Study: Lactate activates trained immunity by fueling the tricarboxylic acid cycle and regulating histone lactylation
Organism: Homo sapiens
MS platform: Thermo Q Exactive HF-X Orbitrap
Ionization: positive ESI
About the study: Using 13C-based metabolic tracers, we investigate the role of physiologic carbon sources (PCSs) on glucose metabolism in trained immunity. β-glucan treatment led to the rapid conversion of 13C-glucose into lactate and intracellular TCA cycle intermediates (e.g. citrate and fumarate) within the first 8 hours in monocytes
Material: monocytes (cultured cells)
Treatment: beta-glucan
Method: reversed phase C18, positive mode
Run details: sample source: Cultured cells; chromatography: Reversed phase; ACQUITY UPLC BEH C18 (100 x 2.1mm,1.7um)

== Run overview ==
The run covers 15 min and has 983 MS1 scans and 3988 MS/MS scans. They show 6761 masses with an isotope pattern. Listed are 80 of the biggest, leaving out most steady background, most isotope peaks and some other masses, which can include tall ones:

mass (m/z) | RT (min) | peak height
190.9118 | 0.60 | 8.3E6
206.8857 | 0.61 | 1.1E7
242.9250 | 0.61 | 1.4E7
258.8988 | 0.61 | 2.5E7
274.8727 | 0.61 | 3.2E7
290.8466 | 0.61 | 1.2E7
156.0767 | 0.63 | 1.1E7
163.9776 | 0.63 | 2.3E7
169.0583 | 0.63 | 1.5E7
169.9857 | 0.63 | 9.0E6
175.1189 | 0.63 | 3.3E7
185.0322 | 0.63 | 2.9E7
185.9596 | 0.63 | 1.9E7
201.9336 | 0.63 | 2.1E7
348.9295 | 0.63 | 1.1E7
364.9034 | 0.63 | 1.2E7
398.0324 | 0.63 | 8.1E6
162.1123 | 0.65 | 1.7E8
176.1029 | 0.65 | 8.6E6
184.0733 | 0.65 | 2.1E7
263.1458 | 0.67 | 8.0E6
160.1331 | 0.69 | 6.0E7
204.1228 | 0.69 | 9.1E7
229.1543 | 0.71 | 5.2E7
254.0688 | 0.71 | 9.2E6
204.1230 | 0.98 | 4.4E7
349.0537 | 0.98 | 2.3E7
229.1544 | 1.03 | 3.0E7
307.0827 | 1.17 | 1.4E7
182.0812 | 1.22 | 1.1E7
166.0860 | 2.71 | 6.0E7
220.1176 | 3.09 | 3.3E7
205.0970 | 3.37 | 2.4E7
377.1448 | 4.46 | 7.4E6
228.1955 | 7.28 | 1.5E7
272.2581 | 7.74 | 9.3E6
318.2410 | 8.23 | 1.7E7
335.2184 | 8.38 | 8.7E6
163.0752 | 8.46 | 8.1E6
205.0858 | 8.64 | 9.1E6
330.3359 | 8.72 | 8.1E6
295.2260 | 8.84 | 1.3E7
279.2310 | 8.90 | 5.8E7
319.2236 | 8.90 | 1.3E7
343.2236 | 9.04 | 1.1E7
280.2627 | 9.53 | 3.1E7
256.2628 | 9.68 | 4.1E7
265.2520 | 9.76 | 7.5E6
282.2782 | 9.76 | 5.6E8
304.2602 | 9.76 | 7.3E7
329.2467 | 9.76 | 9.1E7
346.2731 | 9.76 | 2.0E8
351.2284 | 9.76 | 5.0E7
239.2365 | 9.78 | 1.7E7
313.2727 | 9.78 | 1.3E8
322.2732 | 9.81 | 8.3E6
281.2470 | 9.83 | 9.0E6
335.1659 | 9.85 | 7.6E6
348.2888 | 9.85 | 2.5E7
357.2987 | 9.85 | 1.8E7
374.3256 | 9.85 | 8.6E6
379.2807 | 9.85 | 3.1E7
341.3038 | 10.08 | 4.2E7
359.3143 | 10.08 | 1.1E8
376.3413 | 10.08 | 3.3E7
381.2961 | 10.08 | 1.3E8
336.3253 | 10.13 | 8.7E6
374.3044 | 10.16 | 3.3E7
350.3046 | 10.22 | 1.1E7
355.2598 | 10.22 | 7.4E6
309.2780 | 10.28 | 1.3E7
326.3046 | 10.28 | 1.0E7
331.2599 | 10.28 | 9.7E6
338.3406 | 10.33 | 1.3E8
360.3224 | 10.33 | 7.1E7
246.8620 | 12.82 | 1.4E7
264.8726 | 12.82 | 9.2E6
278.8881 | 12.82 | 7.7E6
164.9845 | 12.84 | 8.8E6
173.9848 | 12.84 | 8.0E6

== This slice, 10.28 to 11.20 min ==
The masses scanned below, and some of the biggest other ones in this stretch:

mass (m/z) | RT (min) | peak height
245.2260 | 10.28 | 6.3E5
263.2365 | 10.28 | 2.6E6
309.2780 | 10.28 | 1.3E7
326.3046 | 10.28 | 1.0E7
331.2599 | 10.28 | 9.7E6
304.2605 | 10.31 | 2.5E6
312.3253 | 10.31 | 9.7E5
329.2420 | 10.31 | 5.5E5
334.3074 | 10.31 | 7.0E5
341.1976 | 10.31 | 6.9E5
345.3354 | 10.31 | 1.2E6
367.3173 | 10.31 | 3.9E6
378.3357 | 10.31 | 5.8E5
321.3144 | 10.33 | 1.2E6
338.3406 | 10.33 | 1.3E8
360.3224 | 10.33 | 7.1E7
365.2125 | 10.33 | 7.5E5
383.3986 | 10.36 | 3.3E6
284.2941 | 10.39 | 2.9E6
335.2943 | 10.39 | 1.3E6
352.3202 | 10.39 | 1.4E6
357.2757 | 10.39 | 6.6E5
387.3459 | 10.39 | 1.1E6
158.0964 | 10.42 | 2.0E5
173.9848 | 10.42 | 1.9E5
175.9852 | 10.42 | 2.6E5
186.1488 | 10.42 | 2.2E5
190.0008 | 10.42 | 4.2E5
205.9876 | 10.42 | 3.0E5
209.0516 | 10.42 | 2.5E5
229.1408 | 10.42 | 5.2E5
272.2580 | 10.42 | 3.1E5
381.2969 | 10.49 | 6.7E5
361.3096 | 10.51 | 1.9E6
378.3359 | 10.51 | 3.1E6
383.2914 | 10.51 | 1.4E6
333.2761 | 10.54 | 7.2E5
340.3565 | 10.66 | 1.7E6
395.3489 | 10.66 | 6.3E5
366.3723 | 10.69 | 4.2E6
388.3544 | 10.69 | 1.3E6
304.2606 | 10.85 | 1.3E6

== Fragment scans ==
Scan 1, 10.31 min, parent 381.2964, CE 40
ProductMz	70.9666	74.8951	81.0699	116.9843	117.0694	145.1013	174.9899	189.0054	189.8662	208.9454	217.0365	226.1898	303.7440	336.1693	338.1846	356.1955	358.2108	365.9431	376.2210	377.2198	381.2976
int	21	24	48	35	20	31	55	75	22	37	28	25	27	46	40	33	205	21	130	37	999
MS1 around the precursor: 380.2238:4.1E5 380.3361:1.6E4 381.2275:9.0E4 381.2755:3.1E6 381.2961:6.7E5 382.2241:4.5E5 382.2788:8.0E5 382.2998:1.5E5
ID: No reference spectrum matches. No formula scored well. Fragments with one fitting formula: 145.1013 C11H13+, 117.0694 C9H9+, 81.0699 C6H9+. The spectrum may be mixed.

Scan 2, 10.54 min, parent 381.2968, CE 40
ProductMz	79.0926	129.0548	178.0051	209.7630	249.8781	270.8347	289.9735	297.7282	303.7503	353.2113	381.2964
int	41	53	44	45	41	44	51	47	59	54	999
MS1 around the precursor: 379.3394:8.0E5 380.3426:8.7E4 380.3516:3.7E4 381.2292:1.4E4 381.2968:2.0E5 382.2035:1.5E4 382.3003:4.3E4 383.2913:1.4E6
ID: Ion formula C21H42NaO4+; adduct and structure open. This ion alone may not settle the call.

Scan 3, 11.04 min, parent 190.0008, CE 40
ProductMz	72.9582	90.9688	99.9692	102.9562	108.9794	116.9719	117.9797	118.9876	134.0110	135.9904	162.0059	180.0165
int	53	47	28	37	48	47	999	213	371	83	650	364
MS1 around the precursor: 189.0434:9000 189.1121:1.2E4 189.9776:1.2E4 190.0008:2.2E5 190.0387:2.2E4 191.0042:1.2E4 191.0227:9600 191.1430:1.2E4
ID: Likely nickel adduct ion: NiC5H10NO3+.

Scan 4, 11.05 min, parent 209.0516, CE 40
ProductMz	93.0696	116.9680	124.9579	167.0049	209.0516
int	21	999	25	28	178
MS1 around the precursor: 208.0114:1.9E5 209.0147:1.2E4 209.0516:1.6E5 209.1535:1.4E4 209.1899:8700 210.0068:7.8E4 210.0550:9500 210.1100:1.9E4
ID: Reads as inorganic or metal-containing ion.

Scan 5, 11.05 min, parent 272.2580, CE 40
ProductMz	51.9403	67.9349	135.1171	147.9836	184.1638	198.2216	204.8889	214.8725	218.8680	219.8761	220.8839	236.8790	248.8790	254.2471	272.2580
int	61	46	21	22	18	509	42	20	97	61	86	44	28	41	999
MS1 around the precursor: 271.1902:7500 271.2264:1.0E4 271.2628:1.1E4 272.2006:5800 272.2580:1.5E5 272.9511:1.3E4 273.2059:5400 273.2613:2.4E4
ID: C16H34NO2+; most likely C16H33NO2 as [M+H]+. No structure assigned.
Possible structures for C16H33NO2 [M+H]+ (probability):
0.10 3-(dodecylamino)-2-methylpropanoic acid, CCCCCCCCCCCCNCC(C)C(=O)O
0.90 something else
Annotated peaks:
272.2580 C16H34NO2+ (precursor)
254.2471 C16H32NO+ (H2O lost)
198.2216 C13H28N+ (C3H6O2 lost)
135.1171 C10H15+

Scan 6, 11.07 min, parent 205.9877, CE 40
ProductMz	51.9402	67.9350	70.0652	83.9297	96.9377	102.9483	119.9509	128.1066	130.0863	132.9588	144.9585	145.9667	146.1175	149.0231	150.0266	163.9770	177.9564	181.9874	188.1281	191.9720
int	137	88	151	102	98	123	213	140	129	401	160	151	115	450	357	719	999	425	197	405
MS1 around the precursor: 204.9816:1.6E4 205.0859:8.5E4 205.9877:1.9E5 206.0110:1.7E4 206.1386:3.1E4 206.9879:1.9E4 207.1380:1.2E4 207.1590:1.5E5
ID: Reads as inorganic or metal-containing ion.

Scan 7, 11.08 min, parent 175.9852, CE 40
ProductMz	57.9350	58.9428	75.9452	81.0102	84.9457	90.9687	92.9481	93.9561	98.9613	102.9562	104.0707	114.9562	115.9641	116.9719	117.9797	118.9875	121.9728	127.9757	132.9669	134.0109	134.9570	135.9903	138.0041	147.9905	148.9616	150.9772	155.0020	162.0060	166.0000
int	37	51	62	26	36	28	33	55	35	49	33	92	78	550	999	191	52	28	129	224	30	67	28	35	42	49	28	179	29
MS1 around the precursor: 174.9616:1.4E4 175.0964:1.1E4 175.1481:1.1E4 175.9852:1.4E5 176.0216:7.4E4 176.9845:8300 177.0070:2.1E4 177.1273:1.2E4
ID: Reads as inorganic or metal-containing ion.

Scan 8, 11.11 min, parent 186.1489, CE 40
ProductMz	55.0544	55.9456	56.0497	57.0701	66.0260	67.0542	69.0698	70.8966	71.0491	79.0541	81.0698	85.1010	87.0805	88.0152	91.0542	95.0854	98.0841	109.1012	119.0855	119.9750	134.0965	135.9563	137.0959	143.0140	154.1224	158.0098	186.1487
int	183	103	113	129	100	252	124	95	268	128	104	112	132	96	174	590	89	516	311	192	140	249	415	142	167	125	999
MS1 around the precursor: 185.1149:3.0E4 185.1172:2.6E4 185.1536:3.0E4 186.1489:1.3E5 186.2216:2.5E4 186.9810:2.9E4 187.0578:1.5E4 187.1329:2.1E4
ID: C10H20NO2+; most likely C10H19NO2 as [M+H]+. No structure assigned.
Possible structures for C10H19NO2 [M+H]+ (probability):
0.26 methyl 2-[1-(aminomethyl)cyclohexyl]acetate, COC(=O)CC1(CN)CCCCC1
0.06 Atagabalin, CC1CC(CN)(CC(=O)O)CC1C
0.68 something else
Annotated peaks:
186.1487 C10H20NO2+ (precursor)
154.1224 C9H16NO+ (CH4O lost)
137.0959 C9H13O+
134.0965 C9H12N+
119.0855 C9H11+
109.1012 C8H13+ (C2H7NO2 lost)
95.0854 C7H11+ (C3H9NO2 lost)
91.0542 C7H7+
87.0805 C5H11O+ (C5H9NO lost)
85.1010 C6H13+
81.0698 C6H9+
79.0541 C6H7+
71.0491 C4H7O+
69.0698 C5H9+
67.0542 C5H7+
57.0701 C4H9+
56.0497 C3H6N+
55.0544 C4H7+

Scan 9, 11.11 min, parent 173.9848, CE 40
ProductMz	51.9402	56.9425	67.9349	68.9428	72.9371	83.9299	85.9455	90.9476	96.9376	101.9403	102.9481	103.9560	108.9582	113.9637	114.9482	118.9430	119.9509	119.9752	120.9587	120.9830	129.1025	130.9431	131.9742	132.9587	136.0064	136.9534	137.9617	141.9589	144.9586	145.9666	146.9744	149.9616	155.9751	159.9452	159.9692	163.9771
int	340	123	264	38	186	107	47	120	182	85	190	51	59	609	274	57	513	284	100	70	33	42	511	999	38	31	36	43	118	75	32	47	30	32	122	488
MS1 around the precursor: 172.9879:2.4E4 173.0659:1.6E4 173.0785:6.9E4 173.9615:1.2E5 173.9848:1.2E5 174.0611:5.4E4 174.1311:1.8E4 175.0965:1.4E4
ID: Reads as inorganic or metal-containing ion. The spectrum may be mixed.

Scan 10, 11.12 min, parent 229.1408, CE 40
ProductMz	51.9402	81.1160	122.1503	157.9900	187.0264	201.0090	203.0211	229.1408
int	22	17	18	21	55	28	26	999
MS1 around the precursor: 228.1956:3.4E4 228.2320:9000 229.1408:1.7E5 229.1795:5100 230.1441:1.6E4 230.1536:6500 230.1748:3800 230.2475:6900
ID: Ion formula C10H22NaO4+; adduct and structure open. This ion alone may not settle the call.

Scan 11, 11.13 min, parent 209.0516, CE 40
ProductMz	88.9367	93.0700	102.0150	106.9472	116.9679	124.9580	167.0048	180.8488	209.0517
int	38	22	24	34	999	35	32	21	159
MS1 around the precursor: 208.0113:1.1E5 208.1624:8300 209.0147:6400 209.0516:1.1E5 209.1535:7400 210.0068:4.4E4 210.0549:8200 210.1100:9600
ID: Reads as inorganic or metal-containing ion.

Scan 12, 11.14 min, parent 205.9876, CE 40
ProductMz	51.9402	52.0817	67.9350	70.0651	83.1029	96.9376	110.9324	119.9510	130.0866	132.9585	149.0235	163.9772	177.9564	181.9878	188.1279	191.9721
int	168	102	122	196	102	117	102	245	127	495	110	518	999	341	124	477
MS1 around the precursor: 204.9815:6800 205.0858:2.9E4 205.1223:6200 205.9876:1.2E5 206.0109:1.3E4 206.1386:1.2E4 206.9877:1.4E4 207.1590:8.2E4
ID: Reads as inorganic or metal-containing ion.

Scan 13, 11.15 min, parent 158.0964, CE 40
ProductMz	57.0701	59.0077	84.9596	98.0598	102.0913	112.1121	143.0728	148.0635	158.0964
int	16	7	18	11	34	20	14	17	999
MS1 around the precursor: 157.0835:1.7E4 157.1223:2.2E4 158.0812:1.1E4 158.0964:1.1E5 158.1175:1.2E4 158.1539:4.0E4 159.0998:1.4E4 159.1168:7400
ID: Best ion formula, uncertain: C11H12N+. This spectrum alone may not be enough to confirm it.

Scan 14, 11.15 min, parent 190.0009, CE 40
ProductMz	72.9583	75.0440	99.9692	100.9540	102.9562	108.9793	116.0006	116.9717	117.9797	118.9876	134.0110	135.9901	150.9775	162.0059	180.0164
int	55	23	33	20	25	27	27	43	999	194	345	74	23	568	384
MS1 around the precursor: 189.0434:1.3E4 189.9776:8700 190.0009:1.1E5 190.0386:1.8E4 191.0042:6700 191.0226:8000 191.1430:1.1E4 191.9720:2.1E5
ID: Likely nickel adduct ion: NiC5H10NO3+.

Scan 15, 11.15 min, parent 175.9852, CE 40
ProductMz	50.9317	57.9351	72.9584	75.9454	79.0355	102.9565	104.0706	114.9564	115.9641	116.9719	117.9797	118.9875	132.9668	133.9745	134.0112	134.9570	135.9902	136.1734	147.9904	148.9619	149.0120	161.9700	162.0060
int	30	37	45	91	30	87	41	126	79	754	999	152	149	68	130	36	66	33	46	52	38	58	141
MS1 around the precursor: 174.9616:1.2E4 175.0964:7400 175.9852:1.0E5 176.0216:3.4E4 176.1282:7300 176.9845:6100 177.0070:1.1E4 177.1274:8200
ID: Reads as inorganic or metal-containing ion.

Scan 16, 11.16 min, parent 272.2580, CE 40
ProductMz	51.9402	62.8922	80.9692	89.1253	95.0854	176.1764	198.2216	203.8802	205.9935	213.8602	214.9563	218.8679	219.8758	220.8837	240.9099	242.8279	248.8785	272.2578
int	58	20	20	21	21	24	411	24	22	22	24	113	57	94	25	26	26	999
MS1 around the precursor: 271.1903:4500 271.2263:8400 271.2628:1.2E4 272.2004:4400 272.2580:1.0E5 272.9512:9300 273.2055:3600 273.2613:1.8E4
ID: C16H34NO2+; most likely C16H33NO2 as [M+H]+. No structure assigned.
Possible structures for C16H33NO2 [M+H]+ (probability):
0.10 3-(dodecylamino)-2-methylpropanoic acid, CCCCCCCCCCCCNCC(C)C(=O)O
0.90 something else
Annotated peaks:
272.2578 C16H34NO2+ (precursor)
198.2216 C13H28N+ (C3H6O2 lost)
95.0854 C7H11+

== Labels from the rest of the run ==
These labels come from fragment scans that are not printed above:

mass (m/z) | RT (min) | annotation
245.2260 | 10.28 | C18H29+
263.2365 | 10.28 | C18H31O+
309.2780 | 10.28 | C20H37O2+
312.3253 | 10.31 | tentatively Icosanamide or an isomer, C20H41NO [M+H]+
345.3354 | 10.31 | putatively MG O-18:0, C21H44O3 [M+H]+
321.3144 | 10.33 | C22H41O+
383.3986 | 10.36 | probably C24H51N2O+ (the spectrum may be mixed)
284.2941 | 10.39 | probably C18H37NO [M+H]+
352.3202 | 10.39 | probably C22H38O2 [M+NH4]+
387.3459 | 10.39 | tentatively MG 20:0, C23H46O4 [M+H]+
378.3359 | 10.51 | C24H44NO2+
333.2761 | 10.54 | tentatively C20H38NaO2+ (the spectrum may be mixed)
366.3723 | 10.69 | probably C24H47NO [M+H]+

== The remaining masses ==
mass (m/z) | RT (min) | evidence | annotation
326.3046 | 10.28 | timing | probably [M+NH4]+ of the molecule that gives 309.2780 (C20H36O2)
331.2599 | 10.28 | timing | probably [M+Na]+ of the molecule that gives 309.2780 (C20H36O2)
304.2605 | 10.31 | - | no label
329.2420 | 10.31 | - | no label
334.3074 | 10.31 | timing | probably [M+Na]+ of the molecule that gives 312.3253 (tentatively Icosanamide or an isomer)
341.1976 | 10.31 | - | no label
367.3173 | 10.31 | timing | probably [M+Na]+ of the molecule that gives 345.3354 (putatively MG O-18:0)
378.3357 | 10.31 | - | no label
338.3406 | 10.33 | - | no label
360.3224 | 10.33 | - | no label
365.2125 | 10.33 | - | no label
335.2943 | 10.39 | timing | probably [M+H]+ of the molecule that gives 352.3202 (C22H38O2)
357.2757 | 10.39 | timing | probably [M+Na]+ of the molecule that gives 352.3202 (C22H38O2)
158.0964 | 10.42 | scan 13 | tentatively C11H12N+
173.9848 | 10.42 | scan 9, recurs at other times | probably an inorganic or metal-containing ion (perhaps background, or a peak's tail)
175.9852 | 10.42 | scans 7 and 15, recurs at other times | probably an inorganic or metal-containing ion (perhaps background, or a peak's tail)
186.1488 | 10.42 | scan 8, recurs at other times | probably C10H19NO2 [M+H]+ (perhaps background, or a peak's tail)
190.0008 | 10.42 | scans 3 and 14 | probably a nickel adduct ion
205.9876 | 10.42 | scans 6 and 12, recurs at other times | probably an inorganic or metal-containing ion (perhaps background, or a peak's tail)
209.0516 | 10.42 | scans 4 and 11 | probably an inorganic or metal-containing ion
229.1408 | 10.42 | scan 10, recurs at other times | probably C10H22NaO4+ (perhaps background, or a peak's tail)
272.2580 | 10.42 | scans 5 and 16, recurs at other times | probably C16H33NO2 [M+H]+ (perhaps background, or a peak's tail)
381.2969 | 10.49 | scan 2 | probably C21H42NaO4+
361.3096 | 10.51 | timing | probably [M+H]+ of the molecule that gives 378.3359 (C24H40O2)
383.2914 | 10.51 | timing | probably [M+Na]+ of the molecule that gives 378.3359 (C24H40O2)
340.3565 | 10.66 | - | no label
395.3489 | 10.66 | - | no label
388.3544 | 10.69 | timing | probably [M+Na]+ of the molecule that gives 366.3723 (C24H47NO)
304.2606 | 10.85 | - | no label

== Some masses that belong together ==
- At 10.28 min, 3 masses probably come from one molecule, C20H36O2: 309.2780 [M+H]+, 331.2599 [M+Na]+ and 326.3046 [M+NH4]+.
- At 10.31 min, 2 masses probably come from one molecule, putatively MG O-18:0 (C21H44O3): 345.3354 [M+H]+ and 367.3173 [M+Na]+.
- At 10.31 min, 2 masses probably come from one molecule, tentatively Icosanamide or an isomer (C20H41NO): 312.3253 [M+H]+ and 334.3074 [M+Na]+.
- At 10.39 min, 3 masses probably come from one molecule, C22H38O2: 352.3202 [M+NH4]+, 335.2943 [M+H]+ and 357.2757 [M+Na]+.
- At 10.51 min, 3 masses probably come from one molecule, C24H40O2: 378.3359 [M+NH4]+, 361.3096 [M+H]+ and 383.2914 [M+Na]+.
- At 10.69 min, 2 masses probably come from one molecule, C24H47NO: 366.3723 [M+H]+ and 388.3544 [M+Na]+.